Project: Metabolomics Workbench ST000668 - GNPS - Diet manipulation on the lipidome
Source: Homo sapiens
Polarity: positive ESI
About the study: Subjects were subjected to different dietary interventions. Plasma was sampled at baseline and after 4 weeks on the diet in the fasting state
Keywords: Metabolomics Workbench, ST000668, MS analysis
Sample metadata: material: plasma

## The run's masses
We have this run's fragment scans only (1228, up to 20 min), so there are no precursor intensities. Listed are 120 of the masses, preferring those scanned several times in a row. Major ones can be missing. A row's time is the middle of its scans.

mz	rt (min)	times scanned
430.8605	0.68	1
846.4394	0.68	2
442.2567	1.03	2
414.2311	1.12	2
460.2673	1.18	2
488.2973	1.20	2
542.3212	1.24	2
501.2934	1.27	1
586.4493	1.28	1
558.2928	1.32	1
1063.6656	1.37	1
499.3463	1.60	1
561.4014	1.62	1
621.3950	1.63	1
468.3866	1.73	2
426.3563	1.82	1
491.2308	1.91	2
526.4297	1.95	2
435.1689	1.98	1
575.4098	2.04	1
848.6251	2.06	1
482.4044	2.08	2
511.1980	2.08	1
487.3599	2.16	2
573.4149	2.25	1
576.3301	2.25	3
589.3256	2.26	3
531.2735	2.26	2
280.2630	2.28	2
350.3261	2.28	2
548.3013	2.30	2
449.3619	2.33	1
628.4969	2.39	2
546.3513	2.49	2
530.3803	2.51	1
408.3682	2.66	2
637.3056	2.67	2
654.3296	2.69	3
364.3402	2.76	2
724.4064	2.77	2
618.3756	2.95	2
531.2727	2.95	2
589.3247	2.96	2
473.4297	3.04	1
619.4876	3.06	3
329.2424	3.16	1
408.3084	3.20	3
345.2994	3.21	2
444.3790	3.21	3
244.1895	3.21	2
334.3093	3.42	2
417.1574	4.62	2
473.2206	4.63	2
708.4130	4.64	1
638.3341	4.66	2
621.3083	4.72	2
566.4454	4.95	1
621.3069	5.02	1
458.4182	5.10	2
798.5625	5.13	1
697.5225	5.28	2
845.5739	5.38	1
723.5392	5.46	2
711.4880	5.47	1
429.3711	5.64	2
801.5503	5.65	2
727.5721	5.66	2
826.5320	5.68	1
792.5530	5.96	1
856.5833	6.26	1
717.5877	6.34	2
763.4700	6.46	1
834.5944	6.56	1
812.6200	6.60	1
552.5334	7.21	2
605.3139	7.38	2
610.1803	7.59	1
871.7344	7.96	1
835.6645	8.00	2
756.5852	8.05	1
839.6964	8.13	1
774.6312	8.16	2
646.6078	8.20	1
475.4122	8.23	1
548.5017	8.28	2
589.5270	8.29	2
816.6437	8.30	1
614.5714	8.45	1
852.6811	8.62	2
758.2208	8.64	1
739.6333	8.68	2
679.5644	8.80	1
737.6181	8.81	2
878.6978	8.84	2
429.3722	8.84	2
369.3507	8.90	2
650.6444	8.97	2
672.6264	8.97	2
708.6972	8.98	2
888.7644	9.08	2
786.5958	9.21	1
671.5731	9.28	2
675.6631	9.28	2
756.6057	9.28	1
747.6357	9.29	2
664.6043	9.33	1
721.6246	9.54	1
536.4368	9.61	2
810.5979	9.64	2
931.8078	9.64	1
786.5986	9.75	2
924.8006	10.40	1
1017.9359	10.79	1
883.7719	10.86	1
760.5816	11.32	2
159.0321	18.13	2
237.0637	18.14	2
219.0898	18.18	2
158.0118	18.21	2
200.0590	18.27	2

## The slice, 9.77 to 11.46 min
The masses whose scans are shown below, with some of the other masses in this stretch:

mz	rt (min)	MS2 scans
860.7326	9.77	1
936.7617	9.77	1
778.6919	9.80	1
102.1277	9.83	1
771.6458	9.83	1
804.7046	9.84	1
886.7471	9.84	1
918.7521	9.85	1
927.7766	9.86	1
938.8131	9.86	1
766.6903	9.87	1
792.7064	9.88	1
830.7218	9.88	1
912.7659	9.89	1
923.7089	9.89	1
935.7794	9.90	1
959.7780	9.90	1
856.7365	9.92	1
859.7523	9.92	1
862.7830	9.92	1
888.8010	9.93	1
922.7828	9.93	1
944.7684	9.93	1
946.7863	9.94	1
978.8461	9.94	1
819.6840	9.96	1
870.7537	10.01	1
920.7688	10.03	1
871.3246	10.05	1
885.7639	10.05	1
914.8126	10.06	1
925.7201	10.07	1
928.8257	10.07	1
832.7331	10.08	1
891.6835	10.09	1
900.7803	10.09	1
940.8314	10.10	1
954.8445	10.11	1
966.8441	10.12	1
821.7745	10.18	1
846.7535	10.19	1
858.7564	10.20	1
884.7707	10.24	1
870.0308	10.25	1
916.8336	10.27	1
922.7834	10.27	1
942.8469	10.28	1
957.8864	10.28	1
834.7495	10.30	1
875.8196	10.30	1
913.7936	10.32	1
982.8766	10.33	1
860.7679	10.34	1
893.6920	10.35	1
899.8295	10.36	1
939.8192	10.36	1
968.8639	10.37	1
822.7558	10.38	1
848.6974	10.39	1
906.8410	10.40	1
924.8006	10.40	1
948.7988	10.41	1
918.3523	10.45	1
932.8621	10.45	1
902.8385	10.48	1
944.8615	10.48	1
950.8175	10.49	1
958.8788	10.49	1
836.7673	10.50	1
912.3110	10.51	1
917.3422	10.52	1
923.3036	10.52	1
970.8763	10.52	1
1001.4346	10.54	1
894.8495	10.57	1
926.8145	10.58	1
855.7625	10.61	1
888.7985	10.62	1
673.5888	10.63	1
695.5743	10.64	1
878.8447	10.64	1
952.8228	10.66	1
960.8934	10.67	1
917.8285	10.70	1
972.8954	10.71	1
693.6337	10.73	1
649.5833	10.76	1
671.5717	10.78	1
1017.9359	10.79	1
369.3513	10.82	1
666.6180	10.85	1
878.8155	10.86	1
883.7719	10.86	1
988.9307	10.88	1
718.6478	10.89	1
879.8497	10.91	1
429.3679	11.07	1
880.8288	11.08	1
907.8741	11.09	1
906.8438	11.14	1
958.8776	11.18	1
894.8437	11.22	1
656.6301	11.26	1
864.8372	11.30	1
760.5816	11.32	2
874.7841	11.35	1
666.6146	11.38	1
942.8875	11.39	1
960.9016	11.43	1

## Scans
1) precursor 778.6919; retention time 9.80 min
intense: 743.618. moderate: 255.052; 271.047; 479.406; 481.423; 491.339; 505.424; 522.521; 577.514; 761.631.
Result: [M+NH4]+ of TG 45:2, C48H88O6 (rule-based lipid annotation). Sum composition; the individual chains are not resolved.
Peaks: m/z 479.406 C30H55O4+ | m/z 481.423 C30H57O4+ | m/z 505.424 C32H57O4+ | m/z 522.521 C34H68NO2+ | m/z 577.514 C37H69O4+

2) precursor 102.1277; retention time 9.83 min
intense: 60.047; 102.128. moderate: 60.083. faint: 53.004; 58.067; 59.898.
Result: Tentative composition C6H16N+.

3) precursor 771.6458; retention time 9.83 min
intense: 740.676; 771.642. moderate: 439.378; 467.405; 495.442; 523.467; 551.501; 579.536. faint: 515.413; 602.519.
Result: Tentative composition C47H88NaO6+. Another ion of the same compound would help confirm this. Confidence 0.81.
Peaks: m/z 439.378 C27H51O4+ | m/z 467.405 C27H56NaO4+ | m/z 495.442 C31H59O4+ | m/z 523.467 C31H64NaO4+ | m/z 579.536 C37H71O4+ | m/z 771.642 C47H88NaO6+ precursor

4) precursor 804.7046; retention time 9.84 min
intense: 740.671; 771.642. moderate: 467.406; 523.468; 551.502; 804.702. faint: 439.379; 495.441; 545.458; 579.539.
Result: Tentative composition C50H94NO6+. Confidence 0.74.
Peaks: m/z 439.379 C27H51O4+ | m/z 467.406 C29H55O4+ | m/z 495.441 C31H59O4+ | m/z 523.468 C33H63O4+ | m/z 545.458 C35H61O4+ | m/z 551.502 C35H67O4+ | m/z 740.671 C45H90NO6+ (loss of C5H4) | m/z 804.702 C50H94NO6+ precursor

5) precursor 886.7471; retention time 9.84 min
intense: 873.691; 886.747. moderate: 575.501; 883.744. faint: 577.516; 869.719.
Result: The ion is C55H100NO7+. A better scan would help confirm this. Some main peaks are unassigned, so the spectrum may be mixed.

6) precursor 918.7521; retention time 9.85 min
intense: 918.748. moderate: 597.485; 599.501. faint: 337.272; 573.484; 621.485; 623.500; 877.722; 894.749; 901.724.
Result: The ion is C59H100NO6+. Confidence 1.00.
Peaks: m/z 337.272 C21H37O3+ | m/z 573.484 C37H65O4+ | m/z 597.485 C39H65O4+ | m/z 599.501 C39H67O4+ | m/z 621.485 C41H65O4+ | m/z 623.500 C41H67O4+ | m/z 877.722 C57H97O6+ (loss of C2H3N) | m/z 901.724 C59H97O6+ (loss of NH3) | m/z 918.748 C59H100NO6+ precursor

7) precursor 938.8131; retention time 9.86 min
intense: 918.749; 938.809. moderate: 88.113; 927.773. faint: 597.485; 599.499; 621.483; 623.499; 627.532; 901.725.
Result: Tentative composition C60H108NO6+.

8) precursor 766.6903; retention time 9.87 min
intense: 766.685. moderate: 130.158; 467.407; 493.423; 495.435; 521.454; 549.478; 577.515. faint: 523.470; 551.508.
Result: The ion is C47H92NO6+. Confidence 1.00. Class: Glycerolipids.
Peaks: m/z 467.407 C29H55O4+ | m/z 493.423 C31H57O4+ | m/z 521.454 C33H61O4+ | m/z 523.470 C33H63O4+ | m/z 577.515 C37H69O4+ | m/z 766.685 C47H92NO6+ precursor

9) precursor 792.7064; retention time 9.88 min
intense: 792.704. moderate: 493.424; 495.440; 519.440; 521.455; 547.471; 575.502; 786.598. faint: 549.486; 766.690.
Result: The ion is C49H94NO6+. Confidence 1.00.
Peaks: m/z 493.424 C31H57O4+ | m/z 495.440 C31H59O4+ | m/z 519.440 C33H59O4+ | m/z 521.455 C33H61O4+ | m/z 547.471 C35H63O4+ | m/z 549.486 C35H65O4+ | m/z 575.502 C37H67O4+ | m/z 766.690 C47H92NO6+ (loss of C2H2) | m/z 792.704 C49H94NO6+ precursor

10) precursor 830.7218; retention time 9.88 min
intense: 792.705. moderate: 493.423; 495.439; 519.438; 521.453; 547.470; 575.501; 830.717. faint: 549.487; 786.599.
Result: The ion is C52H96NO6+. Confidence 0.97.
Peaks: m/z 493.423 C31H57O4+ | m/z 495.439 C31H59O4+ | m/z 519.438 C33H59O4+ | m/z 521.453 C33H61O4+ | m/z 547.470 C35H63O4+ | m/z 549.487 C35H65O4+ | m/z 575.501 C37H67O4+ | m/z 792.705 C49H94NO6+ (loss of C3H2) | m/z 830.717 C52H96NO6+ precursor

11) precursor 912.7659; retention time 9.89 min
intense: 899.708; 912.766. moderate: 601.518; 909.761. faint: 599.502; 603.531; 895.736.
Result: Tentative composition C57H102NO7+. Some main peaks are unassigned, so the spectrum may be mixed.

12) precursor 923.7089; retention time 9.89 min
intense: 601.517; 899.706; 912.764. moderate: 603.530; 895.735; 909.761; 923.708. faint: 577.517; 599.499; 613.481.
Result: The ion is C59H96NaO6+. Another ion of the same compound would help confirm this.

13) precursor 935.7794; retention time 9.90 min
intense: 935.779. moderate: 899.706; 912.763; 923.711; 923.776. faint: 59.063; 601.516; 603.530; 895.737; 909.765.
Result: Tentative composition C59H103N2O6+. Another ion of the same compound would help confirm this.

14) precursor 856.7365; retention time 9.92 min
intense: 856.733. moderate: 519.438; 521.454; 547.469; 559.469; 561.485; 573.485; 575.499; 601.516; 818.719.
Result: The ion is C54H98NO6+. Confidence 0.94.
Peaks: m/z 519.438 C33H59O4+ | m/z 521.454 C33H61O4+ | m/z 547.469 C35H63O4+ | m/z 559.469 C36H63O4+ | m/z 561.485 C36H65O4+ | m/z 573.485 C37H65O4+ | m/z 575.499 C37H67O4+ | m/z 601.516 C39H69O4+ | m/z 818.719 C51H96NO6+ (loss of C3H2) | m/z 856.733 C54H98NO6+ precursor

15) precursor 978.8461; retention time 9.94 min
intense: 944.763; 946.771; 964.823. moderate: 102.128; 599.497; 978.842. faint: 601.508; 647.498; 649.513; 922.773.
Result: Tentative composition C63H112NO6+. A better scan would help confirm this. Some main peaks are unassigned, so the spectrum may be mixed.

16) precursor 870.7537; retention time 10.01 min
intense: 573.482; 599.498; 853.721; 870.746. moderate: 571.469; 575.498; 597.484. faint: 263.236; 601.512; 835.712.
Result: [M+NH4]+ of TG 52:5, C55H96O6 (rule-based lipid annotation).
Peaks: m/z 263.236 C18H31O+ | m/z 571.469 C37H63O4+ | m/z 575.498 C37H67O4+ | m/z 597.484 C39H65O4+ | m/z 835.712 C55H95O5+ (loss of H2O + NH3) | m/z 853.721 C55H97O6+ (loss of NH3) | m/z 870.746 C55H100NO6+ precursor

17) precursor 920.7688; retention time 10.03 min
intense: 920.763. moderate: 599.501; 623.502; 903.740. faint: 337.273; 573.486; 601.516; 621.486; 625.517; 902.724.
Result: [M+NH4]+ of TG 56:8, C59H98O6 (rule-based lipid annotation).
Peaks: m/z 337.273 C21H37O3+ | m/z 573.486 C37H65O4+ | m/z 599.501 C39H67O4+ | m/z 601.516 C39H69O4+ | m/z 621.486 C41H65O4+ | m/z 623.502 C41H67O4+ | m/z 625.517 C41H69O4+ | m/z 903.740 C59H99O6+ (loss of NH3) | m/z 920.763 C59H102NO6+ precursor

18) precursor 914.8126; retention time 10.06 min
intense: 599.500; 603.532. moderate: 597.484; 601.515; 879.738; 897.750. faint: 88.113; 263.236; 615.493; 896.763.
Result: Likely formula C58H104O6 ([M+NH4]+, ion C58H108NO6+). A better scan would help confirm this. Confidence 0.84.
Peaks: m/z 599.500 C39H67O4+ | m/z 601.515 C39H69O4+ | m/z 603.532 C39H71O4+ | m/z 615.493 C39H67O5+

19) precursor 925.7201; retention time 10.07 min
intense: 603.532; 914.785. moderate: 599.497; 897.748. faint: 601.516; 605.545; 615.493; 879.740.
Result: Appears at about the same time as scan 17, and the two masses fit one molecule, C59H98O6, as [M+NH4]+ there and [M+Na]+ here. That would make the ion C59H98NaO6+.

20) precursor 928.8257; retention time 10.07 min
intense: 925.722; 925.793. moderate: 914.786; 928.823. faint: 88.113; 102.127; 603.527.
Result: Tentative composition C59H110NO6+. A better scan would help confirm this. Some main peaks are unassigned, so the spectrum may be mixed.

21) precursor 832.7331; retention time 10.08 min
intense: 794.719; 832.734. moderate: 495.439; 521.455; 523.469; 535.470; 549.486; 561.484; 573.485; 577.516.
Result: The ion is C52H98NO6+. Confidence 0.96.
Peaks: m/z 495.439 C31H59O4+ | m/z 521.455 C33H61O4+ | m/z 523.469 C33H63O4+ | m/z 535.470 C34H63O4+ | m/z 549.486 C35H65O4+ | m/z 561.484 C36H65O4+ | m/z 573.485 C37H65O4+ | m/z 577.516 C37H69O4+ | m/z 794.719 C49H96NO6+ (loss of C3H2) | m/z 832.734 C52H98NO6+ precursor

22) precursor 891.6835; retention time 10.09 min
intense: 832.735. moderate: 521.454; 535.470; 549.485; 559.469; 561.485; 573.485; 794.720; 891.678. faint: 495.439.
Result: Comes out with scan 16, and the two masses fit one molecule, C55H96O6, as [M+NH4]+ there and [M+K]+ here. That would make the ion C55H96KO6+.

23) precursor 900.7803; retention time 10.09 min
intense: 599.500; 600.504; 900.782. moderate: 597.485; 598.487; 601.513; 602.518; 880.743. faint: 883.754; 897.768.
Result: Tentative composition C57H104NO6+. What was isolated is the M+2 isotope of that ion.

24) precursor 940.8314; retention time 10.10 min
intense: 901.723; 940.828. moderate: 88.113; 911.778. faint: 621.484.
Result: The ion is C60H110NO6+. A better scan would help confirm this.

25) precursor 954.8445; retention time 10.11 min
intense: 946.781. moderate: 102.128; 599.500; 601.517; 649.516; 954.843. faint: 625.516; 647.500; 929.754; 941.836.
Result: The ion is C61H112NO6+. A better scan would help confirm this. Some main peaks are unassigned, so the spectrum may be mixed.

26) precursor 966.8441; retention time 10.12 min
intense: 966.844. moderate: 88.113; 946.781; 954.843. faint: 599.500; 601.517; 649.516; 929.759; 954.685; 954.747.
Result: Tentative composition C62H112NO6+. A better scan would help confirm this.

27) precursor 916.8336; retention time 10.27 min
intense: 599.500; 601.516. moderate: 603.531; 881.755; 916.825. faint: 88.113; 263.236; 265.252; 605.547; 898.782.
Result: Tentative composition C58H110NO6+.
Peaks: m/z 601.516 C39H69O4+ | m/z 603.531 C39H71O4+ | m/z 916.825 C58H110NO6+ precursor

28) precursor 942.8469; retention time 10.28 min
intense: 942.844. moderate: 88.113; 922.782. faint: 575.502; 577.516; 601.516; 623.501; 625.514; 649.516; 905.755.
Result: The ion is C60H112NO6+.

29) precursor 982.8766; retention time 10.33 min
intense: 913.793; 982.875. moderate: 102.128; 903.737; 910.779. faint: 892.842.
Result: Tentative composition C63H116NO6+. A better scan would help confirm this.

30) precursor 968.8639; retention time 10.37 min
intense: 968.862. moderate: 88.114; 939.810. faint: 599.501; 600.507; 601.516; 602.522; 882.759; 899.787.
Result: Tentative composition C62H114NO6+.

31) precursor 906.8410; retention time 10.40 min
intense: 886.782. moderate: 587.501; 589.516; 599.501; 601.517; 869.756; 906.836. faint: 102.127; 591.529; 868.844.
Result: Tentative composition C57H112NO6+. Some main peaks are unassigned, so the spectrum may be mixed.

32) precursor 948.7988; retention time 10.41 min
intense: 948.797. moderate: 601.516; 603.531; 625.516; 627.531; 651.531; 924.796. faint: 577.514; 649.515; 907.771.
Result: The ion is C61H106NO6+. Confidence 1.00.
Peaks: m/z 577.514 C37H69O4+ | m/z 601.516 C39H69O4+ | m/z 603.531 C39H71O4+ | m/z 625.516 C41H69O4+ | m/z 627.531 C41H71O4+ | m/z 649.515 C43H69O4+ | m/z 651.531 C43H71O4+ | m/z 907.771 C59H103O6+ (loss of C2H3N) | m/z 948.797 C61H106NO6+ precursor

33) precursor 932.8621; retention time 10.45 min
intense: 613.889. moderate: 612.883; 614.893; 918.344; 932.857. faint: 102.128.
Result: The ion is C59H114NO6+. A better scan would help confirm this. Some main peaks are unassigned, so the spectrum may be mixed.

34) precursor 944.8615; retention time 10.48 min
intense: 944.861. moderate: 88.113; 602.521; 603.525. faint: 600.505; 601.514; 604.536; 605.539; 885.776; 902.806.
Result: The ion is C60H114NO6+. A better scan would help confirm this.

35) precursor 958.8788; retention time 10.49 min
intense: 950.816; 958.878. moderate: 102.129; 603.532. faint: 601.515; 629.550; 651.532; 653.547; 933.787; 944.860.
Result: Tentative composition C61H116NO6+.

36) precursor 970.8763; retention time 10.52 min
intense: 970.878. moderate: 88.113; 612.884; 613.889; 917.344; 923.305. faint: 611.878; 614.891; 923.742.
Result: Tentative composition C62H116NO6+. A better scan would help confirm this.

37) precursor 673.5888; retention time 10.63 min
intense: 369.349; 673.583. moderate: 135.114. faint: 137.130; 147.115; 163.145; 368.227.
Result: A weak lead: CE 18:1, C45H78O2, [M+Na]+. A better scan would help confirm this. Confidence 0.65.

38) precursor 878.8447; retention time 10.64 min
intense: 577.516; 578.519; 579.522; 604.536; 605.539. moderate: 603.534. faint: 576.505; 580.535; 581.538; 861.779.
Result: Tentative composition C56H112NO5+. Some main peaks are unassigned, so the spectrum may be mixed.

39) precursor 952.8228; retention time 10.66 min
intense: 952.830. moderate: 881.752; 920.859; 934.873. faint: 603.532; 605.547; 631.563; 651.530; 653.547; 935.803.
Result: Tentative composition C61H108NO6+.

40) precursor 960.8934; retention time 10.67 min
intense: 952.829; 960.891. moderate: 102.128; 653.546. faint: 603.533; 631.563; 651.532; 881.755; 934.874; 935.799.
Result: Tentative composition C61H118NO6+.

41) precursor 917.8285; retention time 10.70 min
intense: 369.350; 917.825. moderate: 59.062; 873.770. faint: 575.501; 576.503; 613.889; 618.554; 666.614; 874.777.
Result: Tentative composition C58H110NO6+.

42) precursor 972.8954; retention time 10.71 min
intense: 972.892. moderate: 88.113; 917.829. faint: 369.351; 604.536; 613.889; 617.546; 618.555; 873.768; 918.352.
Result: The ion is C62H118NO6+. A better scan would help confirm this.

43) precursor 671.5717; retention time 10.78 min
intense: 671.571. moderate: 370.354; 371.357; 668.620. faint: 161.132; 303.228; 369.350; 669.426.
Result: Tentative composition C47H75O2+. A better scan would help confirm this.

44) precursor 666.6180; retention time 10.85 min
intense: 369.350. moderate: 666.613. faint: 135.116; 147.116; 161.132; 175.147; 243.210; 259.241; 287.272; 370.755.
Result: [M+NH4]+ of CE 18:2, C45H76O2 (rule-based lipid annotation).
Peaks: m/z 135.116 C10H15+ | m/z 147.116 C11H15+ | m/z 161.132 C12H17+ | m/z 175.147 C13H19+ | m/z 243.210 C18H27+ | m/z 259.241 C19H31+ | m/z 287.272 C21H35+ | m/z 369.350 C27H45+ | m/z 666.613 C45H80NO2+ precursor

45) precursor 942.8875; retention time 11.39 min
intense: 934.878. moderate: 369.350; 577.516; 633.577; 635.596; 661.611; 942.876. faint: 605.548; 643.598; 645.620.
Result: Tentative composition C61H116NO5+.

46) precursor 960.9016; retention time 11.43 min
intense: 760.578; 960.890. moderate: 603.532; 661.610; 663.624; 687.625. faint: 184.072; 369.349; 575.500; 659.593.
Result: The ion is C61H118NO6+. Confidence 0.99. Class: Glycerolipids.
Peaks: m/z 369.349 C27H45+ | m/z 575.500 C37H67O4+ | m/z 603.532 C39H71O4+ | m/z 659.593 C43H79O4+ | m/z 661.610 C43H81O4+ | m/z 663.624 C43H83O4+ | m/z 687.625 C45H83O4+ | m/z 960.890 C61H118NO6+ precursor

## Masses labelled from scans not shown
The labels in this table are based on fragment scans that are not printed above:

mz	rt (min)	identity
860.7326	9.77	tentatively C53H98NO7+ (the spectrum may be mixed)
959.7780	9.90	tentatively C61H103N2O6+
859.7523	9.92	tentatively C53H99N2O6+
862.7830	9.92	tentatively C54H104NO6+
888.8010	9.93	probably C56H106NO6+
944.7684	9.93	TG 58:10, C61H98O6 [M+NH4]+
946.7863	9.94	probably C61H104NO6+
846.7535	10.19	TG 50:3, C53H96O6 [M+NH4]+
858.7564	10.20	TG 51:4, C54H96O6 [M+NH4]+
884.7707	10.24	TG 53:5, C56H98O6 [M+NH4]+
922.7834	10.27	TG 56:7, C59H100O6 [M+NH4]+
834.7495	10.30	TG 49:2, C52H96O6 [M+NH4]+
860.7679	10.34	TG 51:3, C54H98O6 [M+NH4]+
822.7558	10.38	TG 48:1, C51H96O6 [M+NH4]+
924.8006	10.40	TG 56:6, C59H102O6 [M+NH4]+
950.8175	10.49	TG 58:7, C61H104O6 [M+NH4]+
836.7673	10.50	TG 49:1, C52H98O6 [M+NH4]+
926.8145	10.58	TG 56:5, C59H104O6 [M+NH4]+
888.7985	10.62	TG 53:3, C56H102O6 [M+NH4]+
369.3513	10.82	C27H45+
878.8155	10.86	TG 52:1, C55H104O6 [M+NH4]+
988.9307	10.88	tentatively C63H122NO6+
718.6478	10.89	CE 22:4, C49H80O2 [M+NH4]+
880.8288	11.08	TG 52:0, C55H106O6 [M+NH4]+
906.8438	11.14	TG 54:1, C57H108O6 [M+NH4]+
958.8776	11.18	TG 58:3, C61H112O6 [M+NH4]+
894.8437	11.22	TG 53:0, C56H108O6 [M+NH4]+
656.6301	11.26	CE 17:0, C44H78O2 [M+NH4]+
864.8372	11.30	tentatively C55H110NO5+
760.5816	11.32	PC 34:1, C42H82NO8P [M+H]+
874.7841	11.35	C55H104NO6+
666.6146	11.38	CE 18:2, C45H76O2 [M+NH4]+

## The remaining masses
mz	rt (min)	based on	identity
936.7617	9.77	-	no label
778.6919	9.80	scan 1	TG 45:2, C48H88O6 [M+NH4]+
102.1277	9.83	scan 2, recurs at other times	tentatively C6H16N+ (perhaps background, or a peak's tail)
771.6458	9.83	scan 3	tentatively C47H88NaO6+
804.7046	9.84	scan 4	tentatively C50H94NO6+
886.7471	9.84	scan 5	probably C55H100NO7+ (the spectrum may be mixed)
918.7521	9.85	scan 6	C59H100NO6+
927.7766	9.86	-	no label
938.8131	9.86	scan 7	tentatively C60H108NO6+
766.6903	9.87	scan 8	C47H92NO6+
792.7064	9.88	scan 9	C49H94NO6+
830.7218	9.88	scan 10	C52H96NO6+
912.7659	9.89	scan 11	tentatively C57H102NO7+ (the spectrum may be mixed)
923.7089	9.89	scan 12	probably C59H96NaO6+
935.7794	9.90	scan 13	tentatively C59H103N2O6+
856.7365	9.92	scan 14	C54H98NO6+
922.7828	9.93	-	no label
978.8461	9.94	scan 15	tentatively C63H112NO6+ (the spectrum may be mixed)
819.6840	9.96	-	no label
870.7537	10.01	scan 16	TG 52:5, C55H96O6 [M+NH4]+
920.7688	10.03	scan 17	TG 56:8, C59H98O6 [M+NH4]+
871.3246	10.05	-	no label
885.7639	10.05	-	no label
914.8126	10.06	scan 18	probably C58H104O6 [M+NH4]+
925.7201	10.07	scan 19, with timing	probably [M+Na]+ of the molecule that gives 920.7688 (TG 56:8)
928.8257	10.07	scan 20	tentatively C59H110NO6+ (the spectrum may be mixed)
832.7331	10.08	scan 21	C52H98NO6+
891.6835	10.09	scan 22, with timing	probably [M+K]+ of the molecule that gives 870.7537 (TG 52:5)
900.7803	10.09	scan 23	perhaps an isotope peak of C57H104NO6+
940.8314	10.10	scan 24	probably C60H110NO6+
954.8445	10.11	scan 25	probably C61H112NO6+ (the spectrum may be mixed)
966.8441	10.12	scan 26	tentatively C62H112NO6+
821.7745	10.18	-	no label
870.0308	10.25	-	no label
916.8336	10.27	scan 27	tentatively C58H110NO6+
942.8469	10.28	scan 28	probably C60H112NO6+
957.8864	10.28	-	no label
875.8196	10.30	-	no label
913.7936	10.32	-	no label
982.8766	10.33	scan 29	tentatively C63H116NO6+
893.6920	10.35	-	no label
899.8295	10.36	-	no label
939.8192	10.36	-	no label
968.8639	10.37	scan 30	tentatively C62H114NO6+
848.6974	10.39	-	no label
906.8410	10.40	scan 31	tentatively C57H112NO6+ (the spectrum may be mixed)
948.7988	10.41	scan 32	C61H106NO6+
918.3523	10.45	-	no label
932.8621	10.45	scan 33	probably C59H114NO6+ (the spectrum may be mixed)
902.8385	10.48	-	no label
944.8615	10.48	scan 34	probably C60H114NO6+
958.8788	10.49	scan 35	tentatively C61H116NO6+
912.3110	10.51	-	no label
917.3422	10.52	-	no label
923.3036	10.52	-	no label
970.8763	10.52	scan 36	tentatively C62H116NO6+
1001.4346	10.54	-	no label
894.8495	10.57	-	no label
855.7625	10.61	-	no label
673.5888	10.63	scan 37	tentatively CE 18:1, C45H78O2 [M+Na]+
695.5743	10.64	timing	probably [M+2Na-H]+ of the molecule that gives 673.5888 (tentatively CE 18:1)
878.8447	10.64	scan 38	tentatively C56H112NO5+ (the spectrum may be mixed)
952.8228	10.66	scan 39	perhaps an isotope peak of C61H108NO6+
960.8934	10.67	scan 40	tentatively C61H118NO6+
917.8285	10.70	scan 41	perhaps an isotope peak of C58H110NO6+
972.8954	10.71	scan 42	probably C62H118NO6+
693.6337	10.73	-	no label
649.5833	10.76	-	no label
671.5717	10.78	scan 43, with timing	tentatively C47H75O2+, though it may just be [M+Na]+ of the molecule that gives 666.6180 (CE 18:2)
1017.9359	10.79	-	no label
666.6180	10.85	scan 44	CE 18:2, C45H76O2 [M+NH4]+
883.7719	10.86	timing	probably [M+Na]+ of the molecule that gives 878.8155 (TG 52:1)
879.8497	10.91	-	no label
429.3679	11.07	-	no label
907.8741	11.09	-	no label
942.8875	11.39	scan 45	tentatively C61H116NO5+
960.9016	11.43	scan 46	C61H118NO6+

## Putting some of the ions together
- At 10.01 min, 2 masses probably come from one molecule, TG 52:5 (C55H96O6): 870.7537 [M+NH4]+ and 891.6835 [M+K]+.
- At 10.03 min, 2 masses probably come from one molecule, TG 56:8 (C59H98O6): 920.7688 [M+NH4]+ and 925.7201 [M+Na]+.
- At 10.63 min, 2 masses probably come from one molecule, tentatively CE 18:1 (C45H78O2): 673.5888 [M+Na]+ and 695.5743 [M+2Na-H]+.
- At 10.86 min, 2 masses probably come from one molecule, TG 52:1 (C55H104O6): 878.8155 [M+NH4]+ and 883.7719 [M+Na]+.